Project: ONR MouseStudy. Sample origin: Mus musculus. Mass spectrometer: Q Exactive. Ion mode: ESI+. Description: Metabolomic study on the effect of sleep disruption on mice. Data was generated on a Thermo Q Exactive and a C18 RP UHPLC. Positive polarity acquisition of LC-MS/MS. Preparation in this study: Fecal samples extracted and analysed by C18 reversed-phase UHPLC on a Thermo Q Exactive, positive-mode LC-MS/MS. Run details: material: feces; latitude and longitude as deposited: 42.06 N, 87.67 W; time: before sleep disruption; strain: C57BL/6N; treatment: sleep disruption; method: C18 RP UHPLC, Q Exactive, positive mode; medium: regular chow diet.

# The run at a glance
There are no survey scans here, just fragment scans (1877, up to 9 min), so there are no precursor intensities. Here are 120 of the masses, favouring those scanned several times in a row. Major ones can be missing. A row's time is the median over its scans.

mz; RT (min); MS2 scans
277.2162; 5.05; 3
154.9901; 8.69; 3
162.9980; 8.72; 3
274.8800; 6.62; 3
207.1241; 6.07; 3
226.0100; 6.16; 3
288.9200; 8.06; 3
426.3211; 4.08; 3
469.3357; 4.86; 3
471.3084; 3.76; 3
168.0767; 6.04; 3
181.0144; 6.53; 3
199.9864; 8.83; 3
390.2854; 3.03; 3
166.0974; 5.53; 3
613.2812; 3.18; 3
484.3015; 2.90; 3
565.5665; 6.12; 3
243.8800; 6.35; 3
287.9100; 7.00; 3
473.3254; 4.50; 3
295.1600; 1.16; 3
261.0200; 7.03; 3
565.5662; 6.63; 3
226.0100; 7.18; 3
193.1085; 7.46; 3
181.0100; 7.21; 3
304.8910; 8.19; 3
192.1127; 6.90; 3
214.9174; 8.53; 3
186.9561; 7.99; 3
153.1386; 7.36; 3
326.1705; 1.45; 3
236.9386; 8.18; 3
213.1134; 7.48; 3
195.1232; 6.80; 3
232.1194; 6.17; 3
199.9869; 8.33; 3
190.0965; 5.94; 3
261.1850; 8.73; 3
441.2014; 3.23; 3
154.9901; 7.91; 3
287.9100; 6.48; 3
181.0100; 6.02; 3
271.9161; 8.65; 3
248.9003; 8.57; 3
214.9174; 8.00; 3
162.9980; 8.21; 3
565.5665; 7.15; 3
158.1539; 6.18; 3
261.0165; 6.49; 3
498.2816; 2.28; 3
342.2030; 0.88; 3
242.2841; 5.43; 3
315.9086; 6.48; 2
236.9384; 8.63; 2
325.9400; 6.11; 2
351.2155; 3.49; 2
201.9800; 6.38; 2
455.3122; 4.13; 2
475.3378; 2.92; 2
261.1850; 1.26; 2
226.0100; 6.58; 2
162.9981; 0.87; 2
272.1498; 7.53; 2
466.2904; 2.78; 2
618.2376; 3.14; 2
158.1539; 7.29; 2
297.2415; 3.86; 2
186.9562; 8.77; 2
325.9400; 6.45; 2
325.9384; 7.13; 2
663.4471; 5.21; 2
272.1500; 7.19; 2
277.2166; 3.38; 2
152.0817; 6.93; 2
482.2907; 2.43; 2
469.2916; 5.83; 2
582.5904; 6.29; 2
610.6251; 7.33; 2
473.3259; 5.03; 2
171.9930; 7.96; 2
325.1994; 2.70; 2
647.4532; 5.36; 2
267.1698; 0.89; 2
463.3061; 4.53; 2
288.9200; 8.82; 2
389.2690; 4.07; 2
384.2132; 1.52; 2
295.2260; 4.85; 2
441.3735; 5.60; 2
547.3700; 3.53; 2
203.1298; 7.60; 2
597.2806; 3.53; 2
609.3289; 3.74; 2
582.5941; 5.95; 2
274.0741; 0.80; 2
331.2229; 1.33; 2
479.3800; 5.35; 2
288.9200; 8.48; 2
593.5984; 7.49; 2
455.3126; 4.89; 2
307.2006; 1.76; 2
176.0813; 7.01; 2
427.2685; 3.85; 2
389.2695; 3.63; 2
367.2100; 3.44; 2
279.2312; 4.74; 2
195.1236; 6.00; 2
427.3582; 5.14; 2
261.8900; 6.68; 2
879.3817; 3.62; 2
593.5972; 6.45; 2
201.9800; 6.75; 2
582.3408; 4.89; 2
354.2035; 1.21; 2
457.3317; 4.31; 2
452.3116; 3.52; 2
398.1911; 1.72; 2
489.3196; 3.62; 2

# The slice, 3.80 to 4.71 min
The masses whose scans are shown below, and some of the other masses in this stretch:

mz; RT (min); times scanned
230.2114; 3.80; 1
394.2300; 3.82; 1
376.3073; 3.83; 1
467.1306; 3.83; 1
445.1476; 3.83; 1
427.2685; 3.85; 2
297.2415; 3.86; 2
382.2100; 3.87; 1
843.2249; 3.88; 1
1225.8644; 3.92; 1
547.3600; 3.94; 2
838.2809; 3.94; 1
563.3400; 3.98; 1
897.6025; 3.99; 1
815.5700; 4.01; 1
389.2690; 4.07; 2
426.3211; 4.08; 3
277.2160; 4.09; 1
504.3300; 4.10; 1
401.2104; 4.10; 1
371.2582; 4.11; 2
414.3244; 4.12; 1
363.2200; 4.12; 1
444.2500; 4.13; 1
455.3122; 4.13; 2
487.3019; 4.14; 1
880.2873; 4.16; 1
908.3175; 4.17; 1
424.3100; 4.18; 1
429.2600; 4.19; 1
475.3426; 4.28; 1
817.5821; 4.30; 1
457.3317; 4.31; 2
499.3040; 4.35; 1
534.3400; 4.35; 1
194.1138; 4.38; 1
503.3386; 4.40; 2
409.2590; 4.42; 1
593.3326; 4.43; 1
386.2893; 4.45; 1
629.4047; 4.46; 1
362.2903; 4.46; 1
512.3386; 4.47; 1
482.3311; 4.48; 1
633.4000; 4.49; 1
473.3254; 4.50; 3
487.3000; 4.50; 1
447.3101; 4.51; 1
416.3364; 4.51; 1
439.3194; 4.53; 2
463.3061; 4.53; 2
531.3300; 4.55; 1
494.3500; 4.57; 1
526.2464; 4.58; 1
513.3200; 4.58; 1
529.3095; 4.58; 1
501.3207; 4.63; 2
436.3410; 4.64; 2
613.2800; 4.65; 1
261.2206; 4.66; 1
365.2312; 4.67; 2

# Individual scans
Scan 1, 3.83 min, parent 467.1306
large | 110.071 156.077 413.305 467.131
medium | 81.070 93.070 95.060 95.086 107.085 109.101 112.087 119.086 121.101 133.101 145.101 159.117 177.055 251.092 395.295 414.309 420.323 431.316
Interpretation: Ion formula C23H24NaO9+; adduct and structure open. This ion alone may not settle the call.

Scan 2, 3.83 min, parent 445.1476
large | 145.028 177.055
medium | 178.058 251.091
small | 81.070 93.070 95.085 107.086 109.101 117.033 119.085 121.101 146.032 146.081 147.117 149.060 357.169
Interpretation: [M+H]+ of C23H24O9; best candidate, uncertain: Diferuloyl glycerol, COc1cc(C=CC(=O)OCC(O)COC(=O)C=Cc2ccc(O)c(OC)c2)ccc1O. Class: Cinnamic acids and derivatives.
Structure candidates for C23H24O9 [M+H]+, most likely first:
- Diferuloyl glycerol, COc1cc(C=CC(=O)OCC(O)COC(=O)C=Cc2ccc(O)c(OC)c2)ccc1O: 61%
- 1,2-diferuloyl-glycerol, COc1cc(C=CC(=O)OCC(CO)OC(=O)C=Cc2ccc(O)c(OC)c2)ccc1O: 26%
- not listed: 13%
Peak assignments:
- 251.091 C13H15O5+
- 177.055 C10H9O3+
- 145.028 C9H5O2+

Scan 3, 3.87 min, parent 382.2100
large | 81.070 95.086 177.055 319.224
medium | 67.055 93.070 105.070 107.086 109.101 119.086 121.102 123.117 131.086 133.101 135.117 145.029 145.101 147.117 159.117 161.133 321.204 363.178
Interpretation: Tentative composition C22H28N3O3+. A better scan would help confirm this.
Peak assignments:
- 177.055 C10H9O3+
- 161.133 C12H17+
- 159.117 C12H15+
- 147.117 C11H15+
- 145.101 C11H13+
- 145.029 C9H5O2+
- 135.117 C10H15+
- 133.101 C10H13+
- 131.086 C10H11+
- 123.117 C9H15+
- 119.086 C9H11+
- 109.101 C8H13+
- 107.086 C8H11+
- 105.070 C8H9+
- 95.086 C7H11+
- 93.070 C7H9+
- 81.070 C6H9+
- 67.055 C5H7+

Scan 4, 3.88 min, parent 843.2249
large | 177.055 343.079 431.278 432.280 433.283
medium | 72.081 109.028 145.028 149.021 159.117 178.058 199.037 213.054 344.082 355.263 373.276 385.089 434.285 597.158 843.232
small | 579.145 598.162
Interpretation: Tentatively COc1cc(C=CC(=O)OCC2OC(COC(C)=O)(OC3OC(COC(C)=O)C(O)C(O)C3OC(C)=O)C(OC(=O)C=Cc3ccc(O)c(OC)c3)C2O)ccc1O or a related isomer (C38H44O20, [M+Na]+). A better scan would help confirm this.
Structure candidates for C38H44O20 [M+Na]+, most likely first:
- COc1cc(C=CC(=O)OCC2OC(COC(C)=O)(OC3OC(COC(C)=O)C(O)C(O)C3OC(C)=O)C(OC(=O)C=Cc3ccc(O)c(OC)c3)C2O)ccc1O: 8%
- Smiglaside C (Not validated), COc1cc(C=CC(=O)OCC2OC(CO)(OC3OC(COC(C)=O)C(OC(C)=O)C(O)C3OC(C)=O)C(OC(=O)C=Cc3ccc(O)c(OC)c3)C2O)ccc1O: 3%
- not listed: 89%
Peak assignments:
- 843.232 precursor
- 579.145 C28H28NaO12+
- 373.276 C24H37O3+
- 355.263 C24H35O2+
- 213.054 C13H9O3+
- 199.037 C10H8NaO3+
- 177.055 C10H9O3+
- 159.117 C12H15+
- 149.021 C6H6NaO3+
- 145.028 C9H5O2+
- 109.028 C6H5O2+

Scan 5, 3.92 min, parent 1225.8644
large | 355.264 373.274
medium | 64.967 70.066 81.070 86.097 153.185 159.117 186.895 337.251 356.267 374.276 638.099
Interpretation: Low-mass fragments fit 159.117 C12H15+, 86.097 C5H12N+, 81.070 C6H9+, 70.066 C4H8N+.

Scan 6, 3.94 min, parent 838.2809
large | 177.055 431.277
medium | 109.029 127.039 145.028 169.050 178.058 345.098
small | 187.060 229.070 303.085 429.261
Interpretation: [M+NH4]+ of C38H44O20; probably Smiglaside C (Not validated), COc1cc(C=CC(=O)OCC2OC(CO)(OC3OC(COC(C)=O)C(OC(C)=O)C(O)C3OC(C)=O)C(OC(=O)C=Cc3ccc(O)c(OC)c3)C2O)ccc1O or a near isomer.
Structure candidates for C38H44O20 [M+NH4]+, most likely first:
- Smiglaside C (Not validated), COc1cc(C=CC(=O)OCC2OC(CO)(OC3OC(COC(C)=O)C(OC(C)=O)C(O)C3OC(C)=O)C(OC(=O)C=Cc3ccc(O)c(OC)c3)C2O)ccc1O: 32%
- COc1cc(C=CC(=O)OCC2OC(COC(C)=O)(OC3OC(COC(C)=O)C(O)C(O)C3O)C(OC(=O)C=Cc3ccc(O)c(OC)c3)C2OC(C)=O)ccc1O: 3%
- not listed: 65%
Peak assignments:
- 431.277 C26H39O5+
- 345.098 C18H17O7+
- 303.085 C16H15O6+
- 177.055 C10H9O3+
- 169.050 C8H9O4+
- 145.028 C9H5O2+
- 127.039 C6H7O3+
- 109.029 C6H5O2+

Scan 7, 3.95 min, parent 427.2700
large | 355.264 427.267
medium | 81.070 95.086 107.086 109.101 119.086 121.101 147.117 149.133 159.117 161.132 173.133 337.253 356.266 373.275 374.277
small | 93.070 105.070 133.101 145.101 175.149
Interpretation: Formula candidates: C24H35N4O3+ 0.09. Low-mass fragments fit 173.133 C13H17+, 161.132 C12H17+, 159.117 C12H15+, 149.133 C11H17+, 147.117 C11H15+, 145.101 C11H13+, 133.101 C10H13+, 119.086 C9H11+, 109.101 C8H13+, 107.086 C8H11+, 105.070 C8H9+, 95.086 C7H11+, 93.070 C7H9+, 81.070 C6H9+.

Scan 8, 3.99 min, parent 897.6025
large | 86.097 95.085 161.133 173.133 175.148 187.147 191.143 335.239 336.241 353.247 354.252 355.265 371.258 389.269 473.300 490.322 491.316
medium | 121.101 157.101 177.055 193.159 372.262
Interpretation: Low-mass fragments fit 173.133 C13H17+, 161.133 C12H17+, 157.101 C12H13+, 95.085 C7H11+, 86.097 C5H12N+. Commonly read as 86.097 (leucine or isoleucine immonium), though other structures fit.

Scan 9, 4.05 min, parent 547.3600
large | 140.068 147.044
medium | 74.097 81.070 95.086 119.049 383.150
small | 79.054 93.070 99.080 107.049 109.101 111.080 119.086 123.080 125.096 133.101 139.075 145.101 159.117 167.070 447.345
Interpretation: Tentative composition C32H51O7+. A better scan would help confirm this. Some main peaks are unassigned, so the spectrum may be mixed.

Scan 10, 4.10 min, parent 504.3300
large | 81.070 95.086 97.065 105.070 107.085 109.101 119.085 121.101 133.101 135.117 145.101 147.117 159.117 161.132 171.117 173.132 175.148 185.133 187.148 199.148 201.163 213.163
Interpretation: Tentative composition C29H46NO6+.
Peak assignments:
- 213.163 C16H21+
- 201.163 C15H21+
- 199.148 C15H19+
- 187.148 C14H19+
- 185.133 C14H17+
- 175.148 C13H19+
- 173.132 C13H17+
- 171.117 C13H15+
- 161.132 C12H17+
- 159.117 C12H15+
- 147.117 C11H15+
- 145.101 C11H13+
- 135.117 C10H15+
- 133.101 C10H13+
- 119.085 C9H11+
- 109.101 C8H13+
- 107.085 C8H11+
- 105.070 C8H9+
- 97.065 C6H9O+
- 95.086 C7H11+
- 81.070 C6H9+

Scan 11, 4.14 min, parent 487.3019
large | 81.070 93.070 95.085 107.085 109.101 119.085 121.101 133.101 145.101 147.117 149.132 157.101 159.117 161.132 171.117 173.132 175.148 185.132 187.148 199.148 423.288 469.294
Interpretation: Tentative composition C29H43O6+. A better scan would help confirm this.
Peak assignments:
- 469.294 C29H41O5+
- 423.288 C28H39O3+
- 199.148 C15H19+
- 187.148 C14H19+
- 185.132 C14H17+
- 175.148 C13H19+
- 173.132 C13H17+
- 171.117 C13H15+
- 161.132 C12H17+
- 159.117 C12H15+
- 157.101 C12H13+
- 149.132 C11H17+
- 147.117 C11H15+
- 145.101 C11H13+
- 133.101 C10H13+
- 119.085 C9H11+
- 109.101 C8H13+
- 107.085 C8H11+
- 95.085 C7H11+
- 93.070 C7H9+
- 81.070 C6H9+

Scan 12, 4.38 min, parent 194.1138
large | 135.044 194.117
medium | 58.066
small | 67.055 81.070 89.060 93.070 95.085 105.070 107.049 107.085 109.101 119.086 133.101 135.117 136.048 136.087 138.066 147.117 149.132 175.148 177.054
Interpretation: Low-mass fragments fit 147.117 C11H15+, 135.117 C10H15+, 133.101 C10H13+, 119.086 C9H11+, 95.085 C7H11+, 81.070 C6H9+, 58.066 C3H8N+.

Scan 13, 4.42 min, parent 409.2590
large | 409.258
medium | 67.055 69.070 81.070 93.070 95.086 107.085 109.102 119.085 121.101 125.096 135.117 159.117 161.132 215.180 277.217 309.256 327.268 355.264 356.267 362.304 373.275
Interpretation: Tentative composition C23H37O6+. A better scan would help confirm this.
Peak assignments:
- 409.258 precursor
- 277.217 C18H29O2+
- 215.180 C16H23+
- 161.132 C12H17+
- 159.117 C12H15+
- 135.117 C10H15+
- 125.096 C8H13O+
- 119.085 C9H11+
- 109.102 C8H13+
- 107.085 C8H11+
- 95.086 C7H11+
- 93.070 C7H9+
- 81.070 C6H9+
- 69.070 C5H9+
- 67.055 C5H7+

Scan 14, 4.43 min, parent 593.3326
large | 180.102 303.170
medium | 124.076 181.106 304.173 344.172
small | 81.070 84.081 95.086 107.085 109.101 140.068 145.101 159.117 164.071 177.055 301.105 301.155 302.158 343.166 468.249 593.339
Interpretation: [M+H]+ of C33H44N4O6; best candidate, uncertain: Urobilinogen, CCC1=C(C)C(Cc2[nH]c(Cc3[nH]c(CC4NC(=O)C(C)=C4CC)c(C)c3CCC(=O)O)c(CCC(=O)O)c2C)NC1=O. Class: Tetrapyrroles and derivatives.
Structure candidates for C33H44N4O6 [M+H]+, most likely first:
- Urobilinogen, CCC1=C(C)C(Cc2[nH]c(Cc3[nH]c(CC4NC(=O)C(C)=C4CC)c(C)c3CCC(=O)O)c(CCC(=O)O)c2C)NC1=O: 63%
- CCC1=C(C)C(Cc2[nH]c(Cc3[nH]c(CC4NC(=O)C(CC)=C4C)c(C)c3CCC(=O)O)c(CCC(=O)O)c2C)NC1=O: 6%
- not listed: 31%
Peak assignments:
- 593.339 precursor
- 303.170 C17H23N2O3+
- 180.102 C10H14NO2+
- 124.076 C7H10NO+

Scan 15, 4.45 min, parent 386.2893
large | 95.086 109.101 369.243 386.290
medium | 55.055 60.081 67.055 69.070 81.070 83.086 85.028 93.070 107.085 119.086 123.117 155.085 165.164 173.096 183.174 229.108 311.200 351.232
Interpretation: Tentative composition C21H40NO5+.
Peak assignments:
- 386.290 precursor
- 229.108 C11H17O5+
- 183.174 C12H23O+
- 173.096 C12H13O+
- 165.164 C12H21+
- 155.085 C12H11+
- 123.117 C9H15+
- 119.086 C9H11+
- 109.101 C8H13+
- 107.085 C8H11+
- 95.086 C7H11+
- 93.070 C7H9+
- 85.028 C4H5O2+
- 83.086 C6H11+
- 81.070 C6H9+
- 69.070 C5H9+
- 67.055 C5H7+
- 60.081 C3H10N+
- 55.055 C4H7+

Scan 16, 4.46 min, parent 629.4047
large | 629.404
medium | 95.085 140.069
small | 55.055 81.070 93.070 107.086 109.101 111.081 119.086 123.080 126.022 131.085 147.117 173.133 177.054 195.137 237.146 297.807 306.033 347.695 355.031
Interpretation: Tentative composition C37H57O8+. A better scan would help confirm this.
Peak assignments:
- 629.404 precursor
- 195.137 C12H19O2+
- 177.054 C10H9O3+
- 173.133 C13H17+
- 147.117 C11H15+
- 131.085 C10H11+
- 123.080 C8H11O+
- 119.086 C9H11+
- 111.081 C7H11O+
- 109.101 C8H13+
- 107.086 C8H11+
- 95.085 C7H11+
- 93.070 C7H9+
- 81.070 C6H9+
- 55.055 C4H7+

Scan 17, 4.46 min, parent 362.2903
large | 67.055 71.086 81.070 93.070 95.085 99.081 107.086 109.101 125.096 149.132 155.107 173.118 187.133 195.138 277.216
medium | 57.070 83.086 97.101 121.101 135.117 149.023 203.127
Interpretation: C19H40NO5+; most likely C19H36O5 as [M+NH4]+. No structure assigned.
Peak assignments:
- 277.216 C18H29O2+
- 203.127 C10H19O4+
- 195.138 C12H19O2+
- 187.133 C10H19O3+
- 173.118 C9H17O3+
- 155.107 C9H15O2+
- 149.132 C11H17+
- 135.117 C10H15+
- 125.096 C8H13O+
- 109.101 C8H13+
- 107.086 C8H11+
- 99.081 C6H11O+
- 97.101 C7H13+
- 95.085 C7H11+
- 93.070 C7H9+
- 83.086 C6H11+
- 81.070 C6H9+
- 71.086 C5H11+
- 67.055 C5H7+
- 57.070 C4H9+

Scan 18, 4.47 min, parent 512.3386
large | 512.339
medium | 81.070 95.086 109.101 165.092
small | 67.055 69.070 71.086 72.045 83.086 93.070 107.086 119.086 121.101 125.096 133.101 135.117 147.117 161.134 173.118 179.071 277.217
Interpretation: Formula candidates: C31H46NO5+ 0.33. Low-mass fragments fit 147.117 C11H15+, 135.117 C10H15+, 133.101 C10H13+, 119.086 C9H11+, 109.101 C8H13+, 107.086 C8H11+, 95.086 C7H11+, 93.070 C7H9+, 83.086 C6H11+, 81.070 C6H9+, 72.045 C3H6NO+, 71.086 C5H11+, 69.070 C5H9+, 67.055 C5H7+.

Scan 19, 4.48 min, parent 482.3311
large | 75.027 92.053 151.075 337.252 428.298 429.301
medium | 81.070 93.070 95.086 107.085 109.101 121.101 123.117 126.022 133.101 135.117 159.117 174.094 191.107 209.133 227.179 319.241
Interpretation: Tentatively CSCCNC(=O)CCC(C)C1CCC2C3C(O)CC4CC(O)CCC4(C)C3CC(O)C12C or a related isomer (C27H47NO4S, [M+H]+).
Structure candidates for C27H47NO4S [M+H]+, most likely first:
- CSCCNC(=O)CCC(C)C1CCC2C3C(O)CC4CC(O)CCC4(C)C3CC(O)C12C: 40%
- CSCCNC(=O)CCC(C)C1CCC2C3C(O)C(O)C4CC(O)CCC4(C)C3CCC12C: 13%
- not listed: 47%
Peak assignments:
- 428.298 C27H42NOS+
- 337.252 C24H33O+
- 319.241 C24H31+
- 227.179 C17H23+
- 209.133 C16H17+
- 191.107 C12H15O2+
- 174.094 C8H16NOS+
- 159.117 C12H15+
- 151.075 C9H11O2+
- 135.117 C10H15+
- 133.101 C10H13+
- 126.022 C2H8NO3S+
- 123.117 C9H15+
- 109.101 C8H13+
- 107.085 C8H11+
- 95.086 C7H11+
- 93.070 C7H9+
- 92.053 C3H10NS+
- 81.070 C6H9+
- 75.027 C3H7S+

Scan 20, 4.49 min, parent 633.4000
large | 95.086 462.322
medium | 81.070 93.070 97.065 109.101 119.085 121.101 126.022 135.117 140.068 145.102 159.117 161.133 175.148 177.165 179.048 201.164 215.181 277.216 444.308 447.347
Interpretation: Tentative composition C36H57O9+.
Peak assignments:
- 447.347 C28H47O4+
- 277.216 C18H29O2+
- 201.164 C15H21+
- 179.048 C13H7O+
- 177.165 C13H21+
- 175.148 C13H19+
- 161.133 C12H17+
- 159.117 C12H15+
- 145.102 C11H13+
- 135.117 C10H15+
- 119.085 C9H11+
- 109.101 C8H13+
- 97.065 C6H9O+
- 95.086 C7H11+
- 93.070 C7H9+
- 81.070 C6H9+

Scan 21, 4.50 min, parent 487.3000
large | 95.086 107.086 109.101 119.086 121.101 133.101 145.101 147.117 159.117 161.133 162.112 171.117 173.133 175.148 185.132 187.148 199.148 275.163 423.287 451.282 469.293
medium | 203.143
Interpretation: Formula candidates: C24H43N2O8+ 0.48. Low-mass fragments fit 173.133 C13H17+, 171.117 C13H15+, 161.133 C12H17+, 159.117 C12H15+, 147.117 C11H15+, 145.101 C11H13+, 133.101 C10H13+, 119.086 C9H11+, 109.101 C8H13+, 107.086 C8H11+, 95.086 C7H11+.

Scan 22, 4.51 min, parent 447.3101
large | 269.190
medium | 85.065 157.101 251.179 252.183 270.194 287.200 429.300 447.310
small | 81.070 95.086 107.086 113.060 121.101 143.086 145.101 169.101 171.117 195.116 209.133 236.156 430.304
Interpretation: C27H43O5+; most likely C27H42O5 as [M+H]+. No structure assigned.
Peak assignments:
- 447.310 precursor
- 429.300 C27H41O4+
- 287.200 C19H27O2+
- 269.190 C19H25O+
- 171.117 C13H15+
- 157.101 C12H13+
- 85.065 C5H9O+

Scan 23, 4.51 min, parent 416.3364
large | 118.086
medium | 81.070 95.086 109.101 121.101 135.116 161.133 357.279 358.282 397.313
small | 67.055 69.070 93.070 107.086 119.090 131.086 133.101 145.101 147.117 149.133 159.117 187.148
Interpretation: C23H46NO5+; most likely C23H45NO5 as [M+H]+. No structure assigned. A better scan would help confirm this.
Peak assignments:
- 161.133 C12H17+
- 159.117 C12H15+
- 135.116 C10H15+
- 133.101 C10H13+
- 118.086 C5H12NO2+
- 109.101 C8H13+
- 107.086 C8H11+
- 95.086 C7H11+
- 93.070 C7H9+
- 81.070 C6H9+

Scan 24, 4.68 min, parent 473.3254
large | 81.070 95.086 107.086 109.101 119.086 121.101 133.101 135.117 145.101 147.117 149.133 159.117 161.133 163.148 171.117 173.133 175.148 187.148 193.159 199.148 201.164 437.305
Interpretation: C29H45O5+; most likely C29H44O5 as [M+H]+. No structure assigned.
Peak assignments:
- 437.305 C29H41O3+
- 201.164 C15H21+
- 199.148 C15H19+
- 193.159 C13H21O+
- 187.148 C14H19+
- 175.148 C13H19+
- 173.133 C13H17+
- 171.117 C13H15+
- 163.148 C12H19+
- 161.133 C12H17+
- 159.117 C12H15+
- 149.133 C11H17+
- 147.117 C11H15+
- 145.101 C11H13+
- 135.117 C10H15+
- 133.101 C10H13+
- 119.086 C9H11+
- 109.101 C8H13+
- 107.086 C8H11+
- 95.086 C7H11+
- 81.070 C6H9+

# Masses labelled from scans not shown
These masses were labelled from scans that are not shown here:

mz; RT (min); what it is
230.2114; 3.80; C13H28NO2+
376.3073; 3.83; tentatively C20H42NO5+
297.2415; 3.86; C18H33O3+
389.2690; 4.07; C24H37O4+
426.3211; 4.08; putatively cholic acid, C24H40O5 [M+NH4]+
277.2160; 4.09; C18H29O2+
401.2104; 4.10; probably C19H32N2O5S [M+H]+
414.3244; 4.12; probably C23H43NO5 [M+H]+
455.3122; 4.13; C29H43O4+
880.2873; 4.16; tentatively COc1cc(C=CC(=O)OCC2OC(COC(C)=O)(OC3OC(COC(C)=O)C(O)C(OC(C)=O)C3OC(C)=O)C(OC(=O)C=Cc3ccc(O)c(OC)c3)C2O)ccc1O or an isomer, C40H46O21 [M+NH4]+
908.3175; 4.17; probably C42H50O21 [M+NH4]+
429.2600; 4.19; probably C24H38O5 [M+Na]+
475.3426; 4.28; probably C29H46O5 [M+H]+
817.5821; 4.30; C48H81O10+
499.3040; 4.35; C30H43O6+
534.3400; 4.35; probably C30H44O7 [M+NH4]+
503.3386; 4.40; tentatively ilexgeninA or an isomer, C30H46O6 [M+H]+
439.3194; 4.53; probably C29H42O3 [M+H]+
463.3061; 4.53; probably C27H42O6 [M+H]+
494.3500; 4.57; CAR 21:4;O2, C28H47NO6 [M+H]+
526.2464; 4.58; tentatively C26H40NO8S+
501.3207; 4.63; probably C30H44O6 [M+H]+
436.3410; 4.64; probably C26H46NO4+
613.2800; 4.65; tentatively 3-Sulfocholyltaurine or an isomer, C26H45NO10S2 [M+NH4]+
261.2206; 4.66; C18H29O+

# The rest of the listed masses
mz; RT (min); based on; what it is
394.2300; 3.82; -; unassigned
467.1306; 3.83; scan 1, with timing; probably [M+Na]+ of the molecule that gives 445.1476 (tentatively Diferuloyl glycerol)
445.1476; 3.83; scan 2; tentatively Diferuloyl glycerol, C23H24O9 [M+H]+
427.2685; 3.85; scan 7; unassigned
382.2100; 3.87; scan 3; tentatively C22H28N3O3+
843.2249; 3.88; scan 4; tentatively COc1cc(C=CC(=O)OCC2OC(COC(C)=O)(OC3OC(COC(C)=O)C(O)C(O)C3OC(C)=O)C(OC(=O)C=Cc3ccc(O)c(OC)c3)C2O)ccc1O or an isomer, C38H44O20 [M+Na]+
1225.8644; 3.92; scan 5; unassigned
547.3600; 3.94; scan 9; tentatively C32H51O7+ (the spectrum may be mixed)
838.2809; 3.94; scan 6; likely Smiglaside C (Not validated) or an isomer, C38H44O20 [M+NH4]+
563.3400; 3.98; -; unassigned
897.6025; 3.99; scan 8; unassigned
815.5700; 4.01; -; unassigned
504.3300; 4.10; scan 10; tentatively C29H46NO6+
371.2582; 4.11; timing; probably [M+H-2H2O]+ of the molecule that gives 429.2600 (C24H38O5)
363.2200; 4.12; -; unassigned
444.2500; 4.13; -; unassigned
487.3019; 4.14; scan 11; tentatively C29H43O6+
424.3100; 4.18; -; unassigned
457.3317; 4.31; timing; probably [M+H-H2O]+ of the molecule that gives 475.3426 (C29H46O5)
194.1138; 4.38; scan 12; unassigned
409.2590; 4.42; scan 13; tentatively C23H37O6+
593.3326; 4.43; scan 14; tentatively Urobilinogen, C33H44N4O6 [M+H]+
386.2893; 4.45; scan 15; tentatively C21H40NO5+
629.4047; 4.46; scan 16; tentatively C37H57O8+
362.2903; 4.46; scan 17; probably C19H36O5 [M+NH4]+
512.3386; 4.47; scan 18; unassigned
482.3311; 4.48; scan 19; tentatively CSCCNC(=O)CCC(C)C1CCC2C3C(O)CC4CC(O)CCC4(C)C3CC(O)C12C or an isomer, C27H47NO4S [M+H]+
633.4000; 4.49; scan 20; tentatively C36H57O9+
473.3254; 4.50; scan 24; probably C29H44O5 [M+H]+
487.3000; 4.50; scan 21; unassigned
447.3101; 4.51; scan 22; probably C27H42O5 [M+H]+
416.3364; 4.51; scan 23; probably C23H45NO5 [M+H]+
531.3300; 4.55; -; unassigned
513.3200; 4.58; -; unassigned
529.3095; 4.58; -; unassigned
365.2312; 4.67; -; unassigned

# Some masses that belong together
- At 3.83 min, 2 masses probably come from one molecule, tentatively Diferuloyl glycerol (C23H24O9): 445.1476 [M+H]+ and 467.1306 [M+Na]+.
- At 4.19 min, 2 masses probably come from one molecule, C24H38O5: 429.2600 [M+Na]+ and 371.2582 [M+H-2H2O]+.
- At 4.28 min, 2 masses probably come from one molecule, C29H46O5: 475.3426 [M+H]+ and 457.3317 [M+H-H2O]+.